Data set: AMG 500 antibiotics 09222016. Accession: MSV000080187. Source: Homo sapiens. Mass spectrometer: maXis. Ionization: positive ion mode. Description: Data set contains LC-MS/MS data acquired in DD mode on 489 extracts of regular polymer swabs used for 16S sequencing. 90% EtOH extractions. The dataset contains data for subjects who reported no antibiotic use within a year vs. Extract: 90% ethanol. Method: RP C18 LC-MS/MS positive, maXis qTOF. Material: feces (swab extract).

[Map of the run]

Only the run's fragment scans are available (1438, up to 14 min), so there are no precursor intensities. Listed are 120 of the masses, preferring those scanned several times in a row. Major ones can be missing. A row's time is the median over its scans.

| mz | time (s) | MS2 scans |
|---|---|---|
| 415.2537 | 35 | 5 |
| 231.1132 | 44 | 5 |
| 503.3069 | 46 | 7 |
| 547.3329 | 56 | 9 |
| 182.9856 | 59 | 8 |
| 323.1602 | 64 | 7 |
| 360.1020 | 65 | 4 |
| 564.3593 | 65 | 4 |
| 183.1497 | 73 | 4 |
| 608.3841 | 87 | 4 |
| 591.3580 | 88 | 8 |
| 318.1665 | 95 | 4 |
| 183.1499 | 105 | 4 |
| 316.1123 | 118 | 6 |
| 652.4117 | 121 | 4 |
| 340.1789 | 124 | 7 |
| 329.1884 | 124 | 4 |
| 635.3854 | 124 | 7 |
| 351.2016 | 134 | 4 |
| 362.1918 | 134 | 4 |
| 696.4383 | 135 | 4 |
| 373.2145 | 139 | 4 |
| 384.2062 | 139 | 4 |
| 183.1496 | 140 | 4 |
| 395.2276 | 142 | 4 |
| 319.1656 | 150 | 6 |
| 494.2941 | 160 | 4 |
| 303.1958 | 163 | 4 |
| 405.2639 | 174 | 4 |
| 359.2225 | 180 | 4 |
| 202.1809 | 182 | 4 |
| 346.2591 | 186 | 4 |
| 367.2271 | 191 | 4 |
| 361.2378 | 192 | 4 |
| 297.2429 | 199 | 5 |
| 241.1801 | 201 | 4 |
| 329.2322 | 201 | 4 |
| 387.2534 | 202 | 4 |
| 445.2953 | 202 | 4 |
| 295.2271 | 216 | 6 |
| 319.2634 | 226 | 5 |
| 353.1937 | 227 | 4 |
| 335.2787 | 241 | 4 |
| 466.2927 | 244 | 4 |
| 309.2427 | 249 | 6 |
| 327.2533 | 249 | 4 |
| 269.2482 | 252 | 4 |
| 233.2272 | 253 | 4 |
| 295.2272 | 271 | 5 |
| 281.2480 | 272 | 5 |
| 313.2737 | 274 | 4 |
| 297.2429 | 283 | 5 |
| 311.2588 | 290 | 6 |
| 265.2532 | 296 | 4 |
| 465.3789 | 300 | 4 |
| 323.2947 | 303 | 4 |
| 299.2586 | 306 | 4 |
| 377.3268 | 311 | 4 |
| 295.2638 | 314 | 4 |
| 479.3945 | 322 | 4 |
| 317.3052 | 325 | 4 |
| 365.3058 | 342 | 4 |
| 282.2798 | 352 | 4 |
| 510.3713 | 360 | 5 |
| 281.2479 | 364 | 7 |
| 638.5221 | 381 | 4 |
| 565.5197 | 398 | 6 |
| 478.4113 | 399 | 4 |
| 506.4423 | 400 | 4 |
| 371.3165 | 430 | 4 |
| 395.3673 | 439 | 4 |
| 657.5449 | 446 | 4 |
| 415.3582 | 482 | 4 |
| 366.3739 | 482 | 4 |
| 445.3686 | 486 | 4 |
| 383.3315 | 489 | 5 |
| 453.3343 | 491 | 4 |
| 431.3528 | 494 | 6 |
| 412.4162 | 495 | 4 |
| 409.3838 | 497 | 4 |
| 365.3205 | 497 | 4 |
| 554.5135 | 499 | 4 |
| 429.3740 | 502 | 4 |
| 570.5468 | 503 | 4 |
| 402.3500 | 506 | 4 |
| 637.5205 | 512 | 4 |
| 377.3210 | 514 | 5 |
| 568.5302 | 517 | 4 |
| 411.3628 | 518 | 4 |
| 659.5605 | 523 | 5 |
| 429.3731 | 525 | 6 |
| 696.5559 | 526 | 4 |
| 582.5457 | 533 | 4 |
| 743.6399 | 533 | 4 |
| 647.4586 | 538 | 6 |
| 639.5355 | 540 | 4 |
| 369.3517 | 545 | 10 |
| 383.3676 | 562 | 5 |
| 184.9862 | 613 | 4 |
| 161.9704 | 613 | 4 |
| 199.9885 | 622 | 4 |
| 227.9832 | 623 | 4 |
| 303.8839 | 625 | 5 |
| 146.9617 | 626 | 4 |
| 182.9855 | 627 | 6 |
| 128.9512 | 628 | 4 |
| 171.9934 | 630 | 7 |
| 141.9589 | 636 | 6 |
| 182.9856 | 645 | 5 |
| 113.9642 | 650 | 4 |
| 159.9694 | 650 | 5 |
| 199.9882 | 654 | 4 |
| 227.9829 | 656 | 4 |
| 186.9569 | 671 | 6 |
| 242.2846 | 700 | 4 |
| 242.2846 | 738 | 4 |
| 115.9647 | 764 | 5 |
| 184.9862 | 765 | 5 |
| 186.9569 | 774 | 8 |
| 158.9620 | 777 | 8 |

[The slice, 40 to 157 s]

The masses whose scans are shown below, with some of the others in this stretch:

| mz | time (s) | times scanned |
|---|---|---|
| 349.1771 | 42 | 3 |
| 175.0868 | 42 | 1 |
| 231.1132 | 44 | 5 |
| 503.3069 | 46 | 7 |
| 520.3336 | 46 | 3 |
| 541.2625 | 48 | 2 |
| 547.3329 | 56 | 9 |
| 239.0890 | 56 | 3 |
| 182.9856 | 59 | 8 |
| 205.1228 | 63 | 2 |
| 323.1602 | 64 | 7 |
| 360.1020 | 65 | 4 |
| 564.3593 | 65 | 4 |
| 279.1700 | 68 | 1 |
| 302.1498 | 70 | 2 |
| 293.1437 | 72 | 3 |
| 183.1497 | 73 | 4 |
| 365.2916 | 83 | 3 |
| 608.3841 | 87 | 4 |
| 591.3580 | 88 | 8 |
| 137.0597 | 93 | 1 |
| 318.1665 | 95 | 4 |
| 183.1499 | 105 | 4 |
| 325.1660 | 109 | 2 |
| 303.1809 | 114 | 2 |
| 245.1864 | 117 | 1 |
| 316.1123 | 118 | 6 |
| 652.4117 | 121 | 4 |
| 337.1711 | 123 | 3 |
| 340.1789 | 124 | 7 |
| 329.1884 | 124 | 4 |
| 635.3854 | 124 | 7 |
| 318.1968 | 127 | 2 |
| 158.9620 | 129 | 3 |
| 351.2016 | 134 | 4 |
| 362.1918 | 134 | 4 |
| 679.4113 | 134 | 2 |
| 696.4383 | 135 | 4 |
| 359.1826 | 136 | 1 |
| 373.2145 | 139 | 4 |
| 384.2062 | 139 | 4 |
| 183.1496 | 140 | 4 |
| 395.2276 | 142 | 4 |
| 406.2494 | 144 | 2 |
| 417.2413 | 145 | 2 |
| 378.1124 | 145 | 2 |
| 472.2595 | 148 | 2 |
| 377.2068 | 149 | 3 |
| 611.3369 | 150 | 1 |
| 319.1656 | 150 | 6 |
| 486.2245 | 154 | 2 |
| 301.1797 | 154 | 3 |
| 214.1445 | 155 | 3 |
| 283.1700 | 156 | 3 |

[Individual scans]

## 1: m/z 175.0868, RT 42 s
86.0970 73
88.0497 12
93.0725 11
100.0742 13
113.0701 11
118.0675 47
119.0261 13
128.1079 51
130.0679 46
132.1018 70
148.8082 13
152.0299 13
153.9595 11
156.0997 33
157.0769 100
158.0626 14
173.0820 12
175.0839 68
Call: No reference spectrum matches. No confident formula. Mass differences fit H2O to 157.0769.

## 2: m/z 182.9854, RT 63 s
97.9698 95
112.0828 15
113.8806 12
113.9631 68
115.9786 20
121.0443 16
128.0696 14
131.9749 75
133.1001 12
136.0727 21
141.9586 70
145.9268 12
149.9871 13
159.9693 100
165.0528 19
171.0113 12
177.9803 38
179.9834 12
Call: Likely inorganic or metal-containing ion.

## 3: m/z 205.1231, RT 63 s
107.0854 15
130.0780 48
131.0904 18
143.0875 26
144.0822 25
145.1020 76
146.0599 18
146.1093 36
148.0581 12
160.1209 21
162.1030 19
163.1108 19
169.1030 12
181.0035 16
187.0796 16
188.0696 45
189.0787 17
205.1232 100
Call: Best ion formula, uncertain: C13H17O2+.

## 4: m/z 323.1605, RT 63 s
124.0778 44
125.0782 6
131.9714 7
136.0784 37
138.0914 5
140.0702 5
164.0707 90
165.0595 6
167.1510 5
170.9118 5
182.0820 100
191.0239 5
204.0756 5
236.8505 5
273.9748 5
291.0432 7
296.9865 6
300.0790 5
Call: Best ion formula, uncertain: C16H23N2O5+. A better scan would help confirm this.
Fragment ions:
138.0914 = C8H12NO+
140.0702 = C7H10NO2+
164.0707 = C9H10NO2+
182.0820 = C9H12NO3+

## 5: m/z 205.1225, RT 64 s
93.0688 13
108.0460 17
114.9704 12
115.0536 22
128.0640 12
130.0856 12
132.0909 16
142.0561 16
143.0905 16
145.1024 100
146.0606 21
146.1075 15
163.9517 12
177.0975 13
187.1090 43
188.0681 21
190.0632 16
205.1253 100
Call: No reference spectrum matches. No confident formula. Mass differences fit C2H4O2 to 145.1024. Fragments with one fitting formula: 145.1024 C11H13+, 115.0536 C9H7+.

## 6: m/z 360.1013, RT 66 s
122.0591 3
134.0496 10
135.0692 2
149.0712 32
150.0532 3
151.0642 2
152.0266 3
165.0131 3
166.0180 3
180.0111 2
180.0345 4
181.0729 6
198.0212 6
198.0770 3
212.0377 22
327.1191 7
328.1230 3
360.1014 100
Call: [M+H]+ of C17H17N3O4S, probably Omeprazole sulfide 5-carboxylic acid, COc1ccc2nc(SCc3ncc(C(=O)O)c(OC)c3C)[nH]c2c1. Likely class: Benzimidazoles.
Chance of each structure for C17H17N3O4S [M+H]+:
Omeprazole sulfide 5-carboxylic acid, COc1ccc2nc(SCc3ncc(C(=O)O)c(OC)c3C)[nH]c2c1 0.79
COC(=O)c1c[nH]c(CSc2nc3ccc(OC)cc3[nH]2)c(C)c1=O (in silico) 0.04
not listed 0.17
Fragment ions:
149.0712 = C8H9N2O+ from *c1nc2ccc(OC)cc2[nH]1
166.0180 = C4H8NO4S+
180.0111 = C8H6NO2S+
180.0345 = C8H8N2OS+•
181.0729 = C9H11NO3+•
198.0212 = C8H8NO3S+
198.0770 = C9H12NO4+
212.0377 = C9H10NO3S+ from *SCc1ncc(C(=O)O)c(OC)c1C
360.1014 = C17H18N3O4S+ (precursor)

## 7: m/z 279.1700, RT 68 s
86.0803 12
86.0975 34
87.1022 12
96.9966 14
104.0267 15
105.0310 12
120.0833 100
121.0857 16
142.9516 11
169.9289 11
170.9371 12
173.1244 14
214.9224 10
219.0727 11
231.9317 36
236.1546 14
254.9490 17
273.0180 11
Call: C15H23N2O3+; most likely C15H22N2O3 as [M+H]+. No structure assigned. Some main peaks are unassigned, so the spectrum may be mixed.

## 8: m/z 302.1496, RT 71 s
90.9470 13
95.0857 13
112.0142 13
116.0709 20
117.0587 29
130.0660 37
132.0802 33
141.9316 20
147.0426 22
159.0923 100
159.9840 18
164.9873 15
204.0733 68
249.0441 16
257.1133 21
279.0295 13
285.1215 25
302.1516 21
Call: [M+H]+ of C16H19N3O3; probably trp-pro, NC(Cc1c[nH]c2ccccc12)C(=O)N1CCCC1C(=O)O or a near isomer.

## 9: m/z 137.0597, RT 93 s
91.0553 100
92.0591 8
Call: [M+H]+ of C8H8O2, probably Phenylacetic acid, O=C(O)Cc1ccccc1.
Chance of each structure for C8H8O2 [M+H]+:
Phenylacetic acid, O=C(O)Cc1ccccc1 0.84
oxido(2-phenylethylidene)oxidanium, [O-][O+]=CCc1ccccc1 0.03
not listed 0.13
Fragment ions:
91.0553 = C7H7+ benzyl/tropylium

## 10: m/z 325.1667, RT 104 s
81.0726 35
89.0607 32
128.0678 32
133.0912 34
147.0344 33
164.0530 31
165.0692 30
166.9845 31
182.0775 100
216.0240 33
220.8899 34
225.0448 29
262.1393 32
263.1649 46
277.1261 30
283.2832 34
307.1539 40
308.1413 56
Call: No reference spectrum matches. No confident formula. Mass differences fit NH3 to 308.1413. Fragments with one fitting formula: 89.0607 C4H9O2+.

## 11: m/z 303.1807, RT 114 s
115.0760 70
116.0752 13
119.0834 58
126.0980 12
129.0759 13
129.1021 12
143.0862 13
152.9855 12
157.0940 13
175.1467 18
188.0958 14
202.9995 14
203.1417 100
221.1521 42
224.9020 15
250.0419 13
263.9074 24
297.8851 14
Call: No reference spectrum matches. No confident formula. Fragments with one fitting formula: 115.0760 C6H11O2+.

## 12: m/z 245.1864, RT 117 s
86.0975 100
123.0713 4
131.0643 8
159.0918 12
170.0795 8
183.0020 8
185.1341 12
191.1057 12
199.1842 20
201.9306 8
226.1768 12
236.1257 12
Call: C12H25N2O3+; most likely C12H24N2O3 as [M+H]+. No structure assigned. Likely class: Carboxylic acids and derivatives.
Chance of each structure for C12H24N2O3 [M+H]+:
Leucylleucine, CC(C)CC(N)C(=O)NC(CC(C)C)C(=O)O 0.22
H-Leu-Ile-OH, CCC(C)C(NC(=O)C(N)CC(C)C)C(=O)O 0.11
H-Ile-Leu-OH, CCC(C)C(N)C(=O)NC(CC(C)C)C(=O)O 0.05
Isoleucylisoleucine, CCC(C)C(N)C(=O)NC(C(=O)O)C(C)CC 0.04
not listed 0.58
Fragment ions:
86.0975 = C5H12N+

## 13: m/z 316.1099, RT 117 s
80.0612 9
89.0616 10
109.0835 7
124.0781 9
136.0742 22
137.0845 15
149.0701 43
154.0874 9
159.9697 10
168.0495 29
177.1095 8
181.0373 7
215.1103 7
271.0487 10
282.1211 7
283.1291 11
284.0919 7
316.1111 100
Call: Best ion formula, uncertain: C16H18N3O2S+. A better scan would help confirm this.

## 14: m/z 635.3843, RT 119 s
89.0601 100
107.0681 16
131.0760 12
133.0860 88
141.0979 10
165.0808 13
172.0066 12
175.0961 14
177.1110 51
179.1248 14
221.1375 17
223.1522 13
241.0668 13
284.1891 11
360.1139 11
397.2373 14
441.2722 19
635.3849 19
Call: Tentatively HO-PEG14-OH, OCCOCCOCCOCCOCCOCCOCCOCCOCCOCCOCCOCCOCCOCCO (C28H58O15, [M+H]+). Likely class: Organooxygen compounds. A better scan would help confirm this.
Chance of each structure for C28H58O15 [M+H]+:
HO-PEG14-OH, OCCOCCOCCOCCOCCOCCOCCOCCOCCOCCOCCOCCOCCOCCO 0.63
not listed 0.37
Fragment ions:
89.0601 = C4H9O2+
133.0860 = C6H13O3+
175.0961 = C8H15O4+
221.1375 = C10H21O5+
441.2722 = C20H41O10+
635.3849 = C28H59O15+ (precursor)

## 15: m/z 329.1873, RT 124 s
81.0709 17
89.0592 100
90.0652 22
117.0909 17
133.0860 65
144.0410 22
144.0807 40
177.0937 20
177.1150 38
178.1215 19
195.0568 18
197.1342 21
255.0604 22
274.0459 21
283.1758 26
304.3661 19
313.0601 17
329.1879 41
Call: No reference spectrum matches. No confident formula. Fragments with one fitting formula: 144.0807 C10H10N+, 89.0592 C4H9O2+, 81.0709 C6H9+.

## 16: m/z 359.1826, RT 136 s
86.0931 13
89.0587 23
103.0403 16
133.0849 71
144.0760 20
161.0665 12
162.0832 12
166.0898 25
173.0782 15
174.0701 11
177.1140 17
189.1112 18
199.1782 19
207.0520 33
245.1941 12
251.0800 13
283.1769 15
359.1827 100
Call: Best ion formula, uncertain: C16H27N2O7+. The call may need more than this one scan.

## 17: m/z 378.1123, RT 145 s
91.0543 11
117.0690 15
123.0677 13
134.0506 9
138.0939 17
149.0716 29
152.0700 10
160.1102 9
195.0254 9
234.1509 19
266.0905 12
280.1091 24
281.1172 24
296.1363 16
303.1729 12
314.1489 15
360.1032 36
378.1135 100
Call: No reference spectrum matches. Formula candidates: C17H20N3O5S+ 0.70. The first would be C17H19N3O5S as [M+H]+. Under C17H20N3O5S+: fragments: 360.1032 C17H18N3O4S+, 314.1489 C17H20N3O3+, 280.1091 C16H14N3O2+, 152.0700 C8H10NO2+, 149.0716 C8H9N2O+, 91.0543 C7H7+. Mass differences fit H2O to 360.1032.

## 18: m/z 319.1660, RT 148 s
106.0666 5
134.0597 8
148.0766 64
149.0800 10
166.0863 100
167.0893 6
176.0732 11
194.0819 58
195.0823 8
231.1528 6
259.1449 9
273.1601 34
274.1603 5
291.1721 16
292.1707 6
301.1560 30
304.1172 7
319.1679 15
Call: C17H23N2O4+; most likely C17H22N2O4 as [M+H]+. No structure assigned.
Fragment ions:
134.0597 = C8H8NO+
148.0766 = C9H10NO+
166.0863 = C9H12NO2+
194.0819 = C10H12NO3+
259.1449 = C15H19N2O2+ loss of C2H4O2
273.1601 = C16H21N2O2+ loss of CH2O2
291.1721 = C16H23N2O3+ loss of CO
301.1560 = C17H21N2O3+ loss of H2O
319.1679 = C17H23N2O4+ (precursor)

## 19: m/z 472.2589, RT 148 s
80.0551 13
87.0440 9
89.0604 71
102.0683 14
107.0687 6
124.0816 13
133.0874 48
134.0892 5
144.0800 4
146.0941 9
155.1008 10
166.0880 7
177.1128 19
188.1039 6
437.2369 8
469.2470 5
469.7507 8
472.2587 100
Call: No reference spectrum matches. No confident formula. Fragments with one fitting formula: 89.0604 C4H9O2+, 87.0440 C4H7O2+.

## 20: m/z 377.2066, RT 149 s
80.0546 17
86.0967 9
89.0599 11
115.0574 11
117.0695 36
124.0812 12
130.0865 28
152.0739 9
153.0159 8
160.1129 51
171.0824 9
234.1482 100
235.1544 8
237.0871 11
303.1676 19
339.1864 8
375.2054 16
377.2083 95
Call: Tentatively Enalapril, CCOC(=O)C(CCc1ccccc1)NC(C)C(=O)N1CCCC1C(=O)O or a related isomer (C20H28N2O5, [M+H]+). Likely class: Carboxylic acids and derivatives.
Fragment ions:
86.0967 = C5H12N+
117.0695 = C9H9+
130.0865 = C6H12NO2+
160.1129 = C11H14N+
234.1482 = C14H20NO2+
237.0871 = C11H13N2O4+
377.2083 = C20H29N2O5+ (precursor)

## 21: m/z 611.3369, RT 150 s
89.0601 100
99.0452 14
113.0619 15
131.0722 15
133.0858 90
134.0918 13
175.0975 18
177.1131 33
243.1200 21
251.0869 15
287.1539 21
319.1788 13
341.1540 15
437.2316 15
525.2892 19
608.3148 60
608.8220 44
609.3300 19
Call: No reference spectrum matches. No confident formula. Fragments with one fitting formula: 99.0452 C5H7O2+, 89.0601 C4H9O2+.

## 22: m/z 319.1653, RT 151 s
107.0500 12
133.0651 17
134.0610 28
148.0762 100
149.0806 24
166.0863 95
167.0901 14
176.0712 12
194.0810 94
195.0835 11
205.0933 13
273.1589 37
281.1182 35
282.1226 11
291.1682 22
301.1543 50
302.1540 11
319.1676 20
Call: C17H23N2O4+; most likely C17H22N2O4 as [M+H]+. No structure assigned.
Fragment ions:
107.0500 = C7H7O+
133.0651 = C9H9O+
134.0610 = C8H8NO+
148.0762 = C9H10NO+
166.0863 = C9H12NO2+
176.0712 = C10H10NO2+
194.0810 = C10H12NO3+
273.1589 = C16H21N2O2+ loss of CH2O2
301.1543 = C17H21N2O3+ loss of H2O
319.1676 = C17H23N2O4+ (precursor)

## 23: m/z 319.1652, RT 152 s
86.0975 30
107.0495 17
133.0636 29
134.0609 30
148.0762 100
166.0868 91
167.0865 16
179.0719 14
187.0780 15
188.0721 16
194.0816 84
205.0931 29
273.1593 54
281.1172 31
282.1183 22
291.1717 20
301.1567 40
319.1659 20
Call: C17H23N2O4+; most likely C17H22N2O4 as [M+H]+. No structure assigned.
Fragment ions:
86.0975 = C5H12N+
107.0495 = C7H7O+
134.0609 = C8H8NO+
148.0762 = C9H10NO+
166.0868 = C9H12NO2+
167.0865 = C13H11+
194.0816 = C10H12NO3+
273.1593 = C16H21N2O2+ loss of CH2O2
291.1717 = C16H23N2O3+ loss of CO
301.1567 = C17H21N2O3+ loss of H2O
319.1659 = C17H23N2O4+ (precursor)

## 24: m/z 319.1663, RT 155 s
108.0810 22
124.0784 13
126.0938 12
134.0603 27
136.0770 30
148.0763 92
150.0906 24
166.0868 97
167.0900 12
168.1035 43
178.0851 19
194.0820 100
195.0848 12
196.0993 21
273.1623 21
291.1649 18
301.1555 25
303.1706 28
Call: C17H23N2O4+; most likely C17H22N2O4 as [M+H]+. No structure assigned.
Fragment ions:
108.0810 = C7H10N+
134.0603 = C8H8NO+
148.0763 = C9H10NO+
166.0868 = C9H12NO2+
194.0820 = C10H12NO3+
196.0993 = C13H12N2+•
301.1555 = C17H21N2O3+ loss of H2O

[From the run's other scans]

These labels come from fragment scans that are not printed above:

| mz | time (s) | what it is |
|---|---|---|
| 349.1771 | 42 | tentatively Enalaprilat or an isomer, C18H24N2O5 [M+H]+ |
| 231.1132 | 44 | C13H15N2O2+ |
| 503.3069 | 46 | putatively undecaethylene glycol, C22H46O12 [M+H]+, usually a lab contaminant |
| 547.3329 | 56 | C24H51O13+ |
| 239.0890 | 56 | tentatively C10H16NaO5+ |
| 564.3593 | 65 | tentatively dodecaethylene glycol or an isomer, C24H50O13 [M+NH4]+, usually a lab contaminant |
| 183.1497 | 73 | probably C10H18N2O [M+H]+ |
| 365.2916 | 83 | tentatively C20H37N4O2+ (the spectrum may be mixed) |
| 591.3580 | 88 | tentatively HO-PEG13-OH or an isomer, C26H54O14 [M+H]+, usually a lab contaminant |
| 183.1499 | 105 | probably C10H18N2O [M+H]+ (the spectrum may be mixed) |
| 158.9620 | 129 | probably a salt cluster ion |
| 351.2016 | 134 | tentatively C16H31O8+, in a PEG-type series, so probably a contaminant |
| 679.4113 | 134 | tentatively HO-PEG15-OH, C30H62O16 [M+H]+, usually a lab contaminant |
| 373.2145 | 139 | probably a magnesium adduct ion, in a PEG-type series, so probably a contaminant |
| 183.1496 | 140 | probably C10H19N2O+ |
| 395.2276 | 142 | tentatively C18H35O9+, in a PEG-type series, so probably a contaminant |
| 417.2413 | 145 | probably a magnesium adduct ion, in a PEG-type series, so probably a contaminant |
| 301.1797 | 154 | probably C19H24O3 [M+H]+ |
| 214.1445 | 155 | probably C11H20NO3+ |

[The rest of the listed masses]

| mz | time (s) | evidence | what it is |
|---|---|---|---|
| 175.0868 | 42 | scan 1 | unknown |
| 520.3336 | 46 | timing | probably [M+NH4]+ of the molecule that gives 503.3069 (putatively undecaethylene glycol), usually a lab contaminant |
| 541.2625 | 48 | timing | probably [M+K]+ of the molecule that gives 503.3069 (putatively undecaethylene glycol), usually a lab contaminant |
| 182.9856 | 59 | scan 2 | probably an inorganic or metal-containing ion |
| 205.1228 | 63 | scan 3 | tentatively C13H17O2+ |
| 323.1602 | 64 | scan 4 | tentatively C16H23N2O5+ |
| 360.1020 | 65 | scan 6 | likely Omeprazole sulfide 5-carboxylic acid, C17H17N3O4S [M+H]+ |
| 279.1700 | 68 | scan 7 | probably C15H22N2O3 [M+H]+ (the spectrum may be mixed) |
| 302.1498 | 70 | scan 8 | likely trp-pro or an isomer, C16H19N3O3 [M+H]+ |
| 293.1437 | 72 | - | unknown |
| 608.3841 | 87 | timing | probably [M+NH4]+ of the molecule that gives 591.3580 (tentatively HO-PEG13-OH or an isomer), usually a lab contaminant |
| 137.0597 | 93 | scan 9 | likely Phenylacetic acid, C8H8O2 [M+H]+ |
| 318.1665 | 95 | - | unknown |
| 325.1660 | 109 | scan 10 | unknown |
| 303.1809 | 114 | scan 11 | unknown |
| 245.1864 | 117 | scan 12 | probably C12H24N2O3 [M+H]+ |
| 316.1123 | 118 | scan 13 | tentatively C16H18N3O2S+ |
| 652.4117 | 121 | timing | probably [M+NH4]+ of the molecule that gives 635.3854 (tentatively HO-PEG14-OH), usually a lab contaminant |
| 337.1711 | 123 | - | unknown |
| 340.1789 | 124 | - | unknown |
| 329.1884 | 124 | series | probably an ethoxylated polymer, one of a series 44.026 Da apart in neutral mass |
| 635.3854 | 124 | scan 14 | tentatively HO-PEG14-OH, C28H58O15 [M+H]+, usually a lab contaminant |
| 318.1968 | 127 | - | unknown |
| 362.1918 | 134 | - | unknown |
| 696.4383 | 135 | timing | probably [M+NH4]+ of the molecule that gives 679.4113 (tentatively HO-PEG15-OH), usually a lab contaminant |
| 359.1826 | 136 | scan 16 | tentatively C16H27N2O7+ |
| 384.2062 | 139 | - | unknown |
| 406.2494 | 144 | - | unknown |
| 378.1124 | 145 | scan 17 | unknown |
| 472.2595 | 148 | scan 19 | unknown |
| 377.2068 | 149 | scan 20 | tentatively Enalapril or an isomer, C20H28N2O5 [M+H]+ |
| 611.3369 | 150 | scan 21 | unknown |
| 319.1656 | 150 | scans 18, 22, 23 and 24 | probably C17H22N2O4 [M+H]+ |
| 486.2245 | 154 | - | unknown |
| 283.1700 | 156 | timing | probably [M+H-H2O]+ of the molecule that gives 301.1797 (C19H24O3) |

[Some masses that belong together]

- At 46 s, 3 masses probably come from one molecule, putatively undecaethylene glycol (C22H46O12), usually a lab contaminant: 503.3069 [M+H]+, 520.3336 [M+NH4]+ and 541.2625 [M+K]+.
- At 88 s, 2 masses probably come from one molecule, tentatively HO-PEG13-OH or an isomer (C26H54O14), usually a lab contaminant: 591.3580 [M+H]+ and 608.3841 [M+NH4]+.
- At 124 s, 2 masses probably come from one molecule, tentatively HO-PEG14-OH (C28H58O15), usually a lab contaminant: 635.3854 [M+H]+ and 652.4117 [M+NH4]+.
- At 134 s, 2 masses probably come from one molecule, tentatively HO-PEG15-OH (C30H62O16), usually a lab contaminant: 679.4113 [M+H]+ and 696.4383 [M+NH4]+.
- At 154 s, 2 masses probably come from one molecule, C19H24O3: 301.1797 [M+H]+ and 283.1700 [M+H-H2O]+.